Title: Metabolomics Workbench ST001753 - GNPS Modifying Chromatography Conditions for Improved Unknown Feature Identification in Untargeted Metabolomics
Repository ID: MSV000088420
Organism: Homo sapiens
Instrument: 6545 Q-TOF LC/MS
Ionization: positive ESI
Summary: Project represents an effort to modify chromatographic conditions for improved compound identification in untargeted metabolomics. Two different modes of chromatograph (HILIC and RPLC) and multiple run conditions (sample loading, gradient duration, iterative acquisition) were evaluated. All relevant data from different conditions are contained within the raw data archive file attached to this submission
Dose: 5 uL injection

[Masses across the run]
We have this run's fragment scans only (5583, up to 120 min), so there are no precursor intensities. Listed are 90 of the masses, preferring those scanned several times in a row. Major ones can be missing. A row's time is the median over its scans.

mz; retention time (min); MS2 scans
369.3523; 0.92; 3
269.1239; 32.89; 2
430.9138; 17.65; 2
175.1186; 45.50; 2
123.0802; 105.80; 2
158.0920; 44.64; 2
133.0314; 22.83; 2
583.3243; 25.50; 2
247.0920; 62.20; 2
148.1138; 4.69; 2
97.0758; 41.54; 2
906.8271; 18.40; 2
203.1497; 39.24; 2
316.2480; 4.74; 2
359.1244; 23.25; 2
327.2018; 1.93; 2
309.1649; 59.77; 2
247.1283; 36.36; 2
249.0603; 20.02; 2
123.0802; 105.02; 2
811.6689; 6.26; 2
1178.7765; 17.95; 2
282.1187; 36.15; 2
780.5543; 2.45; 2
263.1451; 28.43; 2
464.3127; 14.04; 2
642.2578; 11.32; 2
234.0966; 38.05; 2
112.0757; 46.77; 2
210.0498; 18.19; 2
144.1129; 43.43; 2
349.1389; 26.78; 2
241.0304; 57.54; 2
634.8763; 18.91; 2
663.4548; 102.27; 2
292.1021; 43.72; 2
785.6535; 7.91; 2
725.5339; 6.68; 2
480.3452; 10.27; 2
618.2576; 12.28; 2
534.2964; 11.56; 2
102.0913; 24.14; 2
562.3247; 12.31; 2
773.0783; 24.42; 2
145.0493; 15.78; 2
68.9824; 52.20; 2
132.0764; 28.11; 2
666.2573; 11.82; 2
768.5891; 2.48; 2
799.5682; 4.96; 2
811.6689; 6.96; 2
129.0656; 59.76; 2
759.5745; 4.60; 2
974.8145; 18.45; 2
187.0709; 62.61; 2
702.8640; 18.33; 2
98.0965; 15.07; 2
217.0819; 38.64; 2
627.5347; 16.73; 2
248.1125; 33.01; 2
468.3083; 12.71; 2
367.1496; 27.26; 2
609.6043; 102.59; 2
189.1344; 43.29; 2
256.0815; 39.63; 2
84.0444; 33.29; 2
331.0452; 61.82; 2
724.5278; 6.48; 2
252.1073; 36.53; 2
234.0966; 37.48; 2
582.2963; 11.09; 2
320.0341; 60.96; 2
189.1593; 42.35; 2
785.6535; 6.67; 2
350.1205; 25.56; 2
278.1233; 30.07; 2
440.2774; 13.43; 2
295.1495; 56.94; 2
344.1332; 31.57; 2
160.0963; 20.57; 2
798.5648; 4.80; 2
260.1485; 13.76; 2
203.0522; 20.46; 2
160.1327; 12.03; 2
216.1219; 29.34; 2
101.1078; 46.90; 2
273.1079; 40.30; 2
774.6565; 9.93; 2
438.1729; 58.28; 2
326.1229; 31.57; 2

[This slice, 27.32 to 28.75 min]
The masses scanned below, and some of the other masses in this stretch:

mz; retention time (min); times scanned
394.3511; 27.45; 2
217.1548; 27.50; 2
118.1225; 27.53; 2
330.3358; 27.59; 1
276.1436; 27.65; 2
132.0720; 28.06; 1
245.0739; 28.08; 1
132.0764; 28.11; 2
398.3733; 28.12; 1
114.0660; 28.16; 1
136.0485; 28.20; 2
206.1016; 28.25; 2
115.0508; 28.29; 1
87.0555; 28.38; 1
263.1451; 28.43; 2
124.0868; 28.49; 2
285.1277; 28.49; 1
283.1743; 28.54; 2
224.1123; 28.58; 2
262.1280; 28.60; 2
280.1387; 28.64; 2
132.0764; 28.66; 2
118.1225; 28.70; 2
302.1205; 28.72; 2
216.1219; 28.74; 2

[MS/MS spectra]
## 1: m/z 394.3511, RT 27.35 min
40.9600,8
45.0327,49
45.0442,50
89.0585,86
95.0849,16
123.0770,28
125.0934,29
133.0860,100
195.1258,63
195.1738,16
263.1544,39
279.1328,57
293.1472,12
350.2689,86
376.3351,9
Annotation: Low-mass fragments fit 133.0860 C6H13O3+, 95.0849 C7H11+, 45.0327 C2H5O+. No confident formula. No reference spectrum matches.

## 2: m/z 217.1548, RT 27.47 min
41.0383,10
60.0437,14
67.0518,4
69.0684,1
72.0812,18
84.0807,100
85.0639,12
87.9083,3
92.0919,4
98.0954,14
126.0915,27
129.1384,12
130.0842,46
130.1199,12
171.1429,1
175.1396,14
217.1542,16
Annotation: Tentatively N2-acetyl,N6,N6-dimethyllysine, CC(=O)NC(CCCCN(C)C)C(=O)O (C10H20N2O3, [M+H]+). Estimated probability 0.66. Class: Carboxylic acids and derivatives.
Chance of each structure for C10H20N2O3 [M+H]+:
- N2-acetyl,N6,N6-dimethyllysine, CC(=O)NC(CCCCN(C)C)C(=O)O (0.66)
- none of these (0.34)
Peaks:
- 217.1542 = C10H21N2O3+ (precursor)
- 129.1384 = C7H17N2+ loss of C3H4O3
- 126.0915 = C7H12NO+ loss of C3H9NO2
- 98.0954 = C6H12N+
- 85.0639 = C5H9O+
- 84.0807 = C5H10N+
- 72.0812 = C4H10N+
- 60.0437 = C2H6NO+
- 41.0383 = C3H5+

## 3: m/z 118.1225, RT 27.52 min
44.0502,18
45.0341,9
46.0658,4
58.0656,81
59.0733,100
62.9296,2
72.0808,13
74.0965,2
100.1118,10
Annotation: Composition C6H16NO+; not identified further. Estimated probability 1.00. Class: Organonitrogen compounds.
Peaks:
- 100.1118 = C6H14N+ loss of H2O
- 72.0808 = C4H10N+ loss of C2H6O
- 58.0656 = C3H8N+ loss of C3H8O
- 46.0658 = C2H8N+ loss of C4H8O
- 45.0341 = C2H5O+ loss of C4H11N
- 44.0502 = C2H6N+ loss of C4H10O

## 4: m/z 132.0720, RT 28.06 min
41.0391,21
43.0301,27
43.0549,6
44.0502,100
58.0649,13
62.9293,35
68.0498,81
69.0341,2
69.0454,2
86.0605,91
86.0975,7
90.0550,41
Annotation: Low-mass fragments fit 58.0649 C3H8N+. No confident formula. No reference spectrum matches.

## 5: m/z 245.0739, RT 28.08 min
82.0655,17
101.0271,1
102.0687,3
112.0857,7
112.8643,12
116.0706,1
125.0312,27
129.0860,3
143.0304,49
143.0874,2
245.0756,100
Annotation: Tentative composition C7H14N2NaO6+. Estimated probability 0.63.
Chance of each structure for C7H14N2O6 [M+Na]+:
- Antibiotic SF 1933, NC(=O)NC(C=O)C(O)C(O)C(O)CO (0.46)
- none of these (0.54)
Peaks:
- 245.0756 = C7H14N2NaO6+ (precursor)
- 125.0312 = C3H6N2NaO2+
- 82.0655 = C5H8N+

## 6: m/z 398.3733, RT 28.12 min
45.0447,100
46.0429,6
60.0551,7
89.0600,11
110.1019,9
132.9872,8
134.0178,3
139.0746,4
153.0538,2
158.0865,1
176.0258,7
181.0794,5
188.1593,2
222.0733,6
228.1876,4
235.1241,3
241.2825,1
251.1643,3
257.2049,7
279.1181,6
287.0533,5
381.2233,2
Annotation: Low-mass fragments fit 89.0600 C4H9O2+. Candidate ion formulas, none certain: C23H48N3O2+ 0.22. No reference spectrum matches.

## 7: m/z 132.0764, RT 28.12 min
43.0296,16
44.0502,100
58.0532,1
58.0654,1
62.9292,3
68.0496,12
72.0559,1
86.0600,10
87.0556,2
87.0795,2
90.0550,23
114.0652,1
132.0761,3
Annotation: C4H9N3O2, seen as [M+H]+. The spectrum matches Creatine, CN(CC(=O)O)C(=N)N (MSI level 2).
Peaks:
- 132.0761 = C4H10N3O2+ (precursor)
- 114.0652 = C4H8N3O+ loss of H2O
- 90.0550 = C3H8NO2+ loss of CH2N2
- 87.0556 = C3H7N2O+ loss of CH3NO
- 44.0502 = C2H6N+ loss of C2H4N2O2

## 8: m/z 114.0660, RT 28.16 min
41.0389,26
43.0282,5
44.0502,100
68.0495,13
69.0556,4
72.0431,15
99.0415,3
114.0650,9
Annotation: [M+H]+ of C4H7N3O; a weak lead is Creatinine, CN1CC(=O)NC1=N or something close to it. Estimated probability 0.67.
Chance of each structure for C4H7N3O [M+H]+:
- Creatinine, CN1CC(=O)NC1=N (0.48)
- none of these (0.52)
Peaks:
- 114.0650 = C4H8N3O+ (precursor)
- 44.0502 = C2H6N+ loss of C2H2N2O
- 41.0389 = C3H5+ loss of CH3N3O

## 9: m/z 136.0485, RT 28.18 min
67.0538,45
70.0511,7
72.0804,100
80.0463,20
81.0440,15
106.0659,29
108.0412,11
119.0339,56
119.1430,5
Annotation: Elutes with scan 8, and together they fit one molecule, C4H7N3O, as [M+H]+ there and [M+Na]+ here. So this ion is probably C4H7N3NaO+.

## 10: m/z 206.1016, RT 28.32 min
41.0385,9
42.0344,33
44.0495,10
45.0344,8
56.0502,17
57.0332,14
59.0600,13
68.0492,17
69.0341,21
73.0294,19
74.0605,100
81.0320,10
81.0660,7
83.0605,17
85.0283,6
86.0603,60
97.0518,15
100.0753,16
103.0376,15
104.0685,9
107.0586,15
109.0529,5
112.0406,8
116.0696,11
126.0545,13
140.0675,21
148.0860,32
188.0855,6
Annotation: Composition C8H16NO5+; not identified further. Estimated probability 0.96.
Peaks:
- 126.0545 = C6H8NO2+
- 116.0696 = C5H10NO2+ loss of C3H6O3
- 100.0753 = C5H10NO+
- 86.0603 = C4H8NO+
- 85.0283 = C4H5O2+
- 74.0605 = C3H8NO+
- 69.0341 = C4H5O+
- 68.0492 = C4H6N+
- 57.0332 = C3H5O+
- 56.0502 = C3H6N+
- 45.0344 = C2H5O+
- 44.0495 = C2H6N+
- 42.0344 = C2H4N+
- 41.0385 = C3H5+

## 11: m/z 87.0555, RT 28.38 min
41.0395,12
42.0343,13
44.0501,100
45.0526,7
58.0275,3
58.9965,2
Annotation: Ion C3H7N2O+, likely [M+H]+ of C3H6N2O; structure open. Estimated probability 0.93.
Chance of each structure for C3H6N2O [M+H]+:
- 1-methyl-1,3-diazetidin-2-one, CN1CNC1=O (0.18)
- 2-Imidazolidinone, O=C1NCCN1 (0.11)
- none of these (0.71)
Peaks:
- 44.0501 = C2H6N+ loss of HNCO
- 42.0343 = C2H4N+ loss of CH3NO

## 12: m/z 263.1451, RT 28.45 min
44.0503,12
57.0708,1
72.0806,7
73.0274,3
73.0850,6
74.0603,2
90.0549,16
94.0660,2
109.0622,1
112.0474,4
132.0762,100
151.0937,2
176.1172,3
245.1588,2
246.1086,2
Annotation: Composition C8H19N6O4+; not identified further. Estimated probability 0.99. Class: Carboxylic acids and derivatives.
Peaks:
- 132.0762 = C4H10N3O2+
- 90.0549 = C3H8NO2+
- 72.0806 = C4H10N+
- 44.0503 = C2H6N+

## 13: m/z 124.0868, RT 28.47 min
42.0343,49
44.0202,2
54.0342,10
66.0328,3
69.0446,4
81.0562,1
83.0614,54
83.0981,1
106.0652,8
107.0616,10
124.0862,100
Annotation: Composition C6H10N3+; not identified further. A better scan would help confirm this.

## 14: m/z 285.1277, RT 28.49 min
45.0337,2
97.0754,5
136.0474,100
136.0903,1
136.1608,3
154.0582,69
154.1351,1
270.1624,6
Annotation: Composition C8H18N6NaO4+; not identified further. This ion alone may not settle the call. Estimated probability 0.97.
Peaks:
- 154.0582 = C4H9N3NaO2+
- 136.0474 = C4H7N3NaO+
- 97.0754 = C5H9N2+

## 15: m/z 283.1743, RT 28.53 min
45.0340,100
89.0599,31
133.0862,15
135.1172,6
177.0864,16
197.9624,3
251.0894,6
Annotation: Tentatively Hexaethylene glycol, OCCOCCOCCOCCOCCOCCO (C12H26O7, [M+H]+). Estimated probability 0.69. Class: Organooxygen compounds.
Chance of each structure for C12H26O7 [M+H]+:
- Hexaethylene glycol, OCCOCCOCCOCCOCCOCCO (0.69)
- none of these (0.31)
Peaks:
- 135.1172 = C10H15+
- 133.0862 = C6H13O3+
- 89.0599 = C4H9O2+
- 45.0340 = C2H5O+

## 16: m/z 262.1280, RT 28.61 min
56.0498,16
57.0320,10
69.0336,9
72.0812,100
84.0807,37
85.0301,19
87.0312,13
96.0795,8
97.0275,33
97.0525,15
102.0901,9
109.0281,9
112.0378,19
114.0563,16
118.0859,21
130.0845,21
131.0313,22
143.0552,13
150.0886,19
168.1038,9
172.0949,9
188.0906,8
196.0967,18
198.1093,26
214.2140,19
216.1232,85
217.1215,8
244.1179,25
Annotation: Composition C11H20NO6+; not identified further. Estimated probability 1.00. Class: Carboxylic acids and derivatives.
Chance of each structure for C11H21NO7 [M+H-H2O]+:
- N-(1-Deoxy-1-fructosyl)valine, CC(C)C(NCC1(O)OC(CO)C(O)C1O)C(=O)O (0.15)
- CC(C)C(NCC(=O)C(O)C(O)C(O)CO)C(=O)O (0.10)
- N-(1-deoxy-fructopyranos-1-yl)-valine betaine, CC(C)C(NCC1(O)OCC(O)C(O)C1O)C(=O)O (0.04)
- none of these (0.71)
Peaks:
- 244.1179 = C11H18NO5+ loss of H2O
- 216.1232 = C10H18NO4+ loss of CH2O2
- 196.0967 = C10H14NO3+
- 188.0906 = C8H14NO4+ loss of C3H6O2
- 118.0859 = C5H12NO2+
- 109.0281 = C6H5O2+
- 97.0275 = C5H5O2+
- 84.0807 = C5H10N+
- 72.0812 = C4H10N+
- 69.0336 = C4H5O+
- 56.0498 = C3H6N+

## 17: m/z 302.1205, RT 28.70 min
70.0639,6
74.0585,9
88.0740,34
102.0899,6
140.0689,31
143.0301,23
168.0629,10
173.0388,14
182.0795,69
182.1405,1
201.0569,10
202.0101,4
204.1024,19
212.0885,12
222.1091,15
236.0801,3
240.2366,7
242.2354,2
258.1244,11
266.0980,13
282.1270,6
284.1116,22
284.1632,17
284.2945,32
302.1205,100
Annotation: Ion C11H21NNaO7+, likely [M+Na]+ of C11H21NO7; structure open. Estimated probability 0.73.
Chance of each structure for C11H21NO7 [M+Na]+:
- CC(C)C(N)C(=O)OC(C=O)C(O)C(O)C(O)CO (0.04)
- CC(C)C(NC(C=O)C(O)C(O)C(O)CO)C(=O)O (0.04)
- CC(C)C(N)C(=O)C(=O)C(O)C(O)C(O)C(O)CO (0.04)
- CC(C)C(N)C(=O)OC1C(O)OC(CO)C(O)C1O (0.04)
- none of these (0.84)
Peaks:
- 302.1205 = C11H21NNaO7+ (precursor)
- 284.1116 = C11H19NNaO6+ loss of H2O
- 222.1091 = C10H17NNaO3+ loss of CH4O4
- 212.0885 = C8H15NNaO4+ loss of C3H6O3
- 182.0795 = C7H13NNaO3+
- 168.0629 = C6H11NNaO3+
- 140.0689 = C5H11NNaO2+

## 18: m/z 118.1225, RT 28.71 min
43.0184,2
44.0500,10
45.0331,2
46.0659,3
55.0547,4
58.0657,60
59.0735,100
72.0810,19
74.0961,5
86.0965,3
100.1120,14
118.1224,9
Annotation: [M+H]+ of C6H15NO, probably N,N-Diethylethanolamine, CCN(CC)CCO. Estimated probability 0.80. Class: Organonitrogen compounds.
Chance of each structure for C6H15NO [M+H]+:
- N,N-Diethylethanolamine, CCN(CC)CCO (0.80)
- none of these (0.20)
Peaks:
- 118.1224 = C6H16NO+ (precursor)
- 100.1120 = C6H14N+ loss of H2O
- 74.0961 = C4H12N+ loss of C2H4O
- 72.0810 = C4H10N+ loss of C2H6O
- 58.0657 = C3H8N+ loss of C3H8O
- 44.0500 = C2H6N+ loss of C4H10O

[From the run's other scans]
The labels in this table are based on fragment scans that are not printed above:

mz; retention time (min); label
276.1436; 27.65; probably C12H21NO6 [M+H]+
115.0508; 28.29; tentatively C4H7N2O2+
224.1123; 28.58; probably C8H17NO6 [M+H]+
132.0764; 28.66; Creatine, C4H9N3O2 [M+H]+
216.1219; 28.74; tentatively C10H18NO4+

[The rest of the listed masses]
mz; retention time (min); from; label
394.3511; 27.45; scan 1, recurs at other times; unassigned (perhaps background, or a peak's tail)
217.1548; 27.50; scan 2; tentatively N2-acetyl,N6,N6-dimethyllysine, C10H20N2O3 [M+H]+
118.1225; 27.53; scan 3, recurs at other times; C6H16NO+ (perhaps background, or a peak's tail)
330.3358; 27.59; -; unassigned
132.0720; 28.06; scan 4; unassigned
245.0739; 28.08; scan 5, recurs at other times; tentatively C7H14N2NaO6+ (perhaps background, or a peak's tail)
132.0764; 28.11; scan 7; putatively Creatine, C4H9N3O2 [M+H]+
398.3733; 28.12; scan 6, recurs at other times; unassigned (perhaps background, or a peak's tail)
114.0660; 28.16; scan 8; tentatively Creatinine or an isomer, C4H7N3O [M+H]+
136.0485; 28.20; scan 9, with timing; probably [M+Na]+ of the molecule that gives 114.0660 (tentatively Creatinine or an isomer)
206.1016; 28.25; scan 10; C8H16NO5+
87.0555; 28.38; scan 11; probably C3H6N2O [M+H]+
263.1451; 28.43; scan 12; C8H19N6O4+
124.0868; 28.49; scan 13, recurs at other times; probably C6H10N3+ (perhaps background, or a peak's tail)
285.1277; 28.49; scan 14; probably C8H18N6NaO4+
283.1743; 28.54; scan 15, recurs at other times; tentatively Hexaethylene glycol, C12H26O7 [M+H]+, usually a lab contaminant (perhaps background, or a peak's tail)
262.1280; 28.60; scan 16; C11H20NO6+
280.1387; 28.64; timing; probably [M+H]+ of the molecule that gives 302.1205 (C11H21NO7)
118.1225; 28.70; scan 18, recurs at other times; likely N,N-Diethylethanolamine, C6H15NO [M+H]+, usually a lab contaminant (perhaps background, or a peak's tail)
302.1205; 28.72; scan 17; probably C11H21NO7 [M+Na]+

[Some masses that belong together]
- At 28.16 min, 2 masses probably come from one molecule, tentatively Creatinine or an isomer (C4H7N3O): 114.0660 [M+H]+ and 136.0485 [M+Na]+.
- At 28.72 min, 2 masses probably come from one molecule, C11H21NO7: 302.1205 [M+Na]+ and 280.1387 [M+H]+.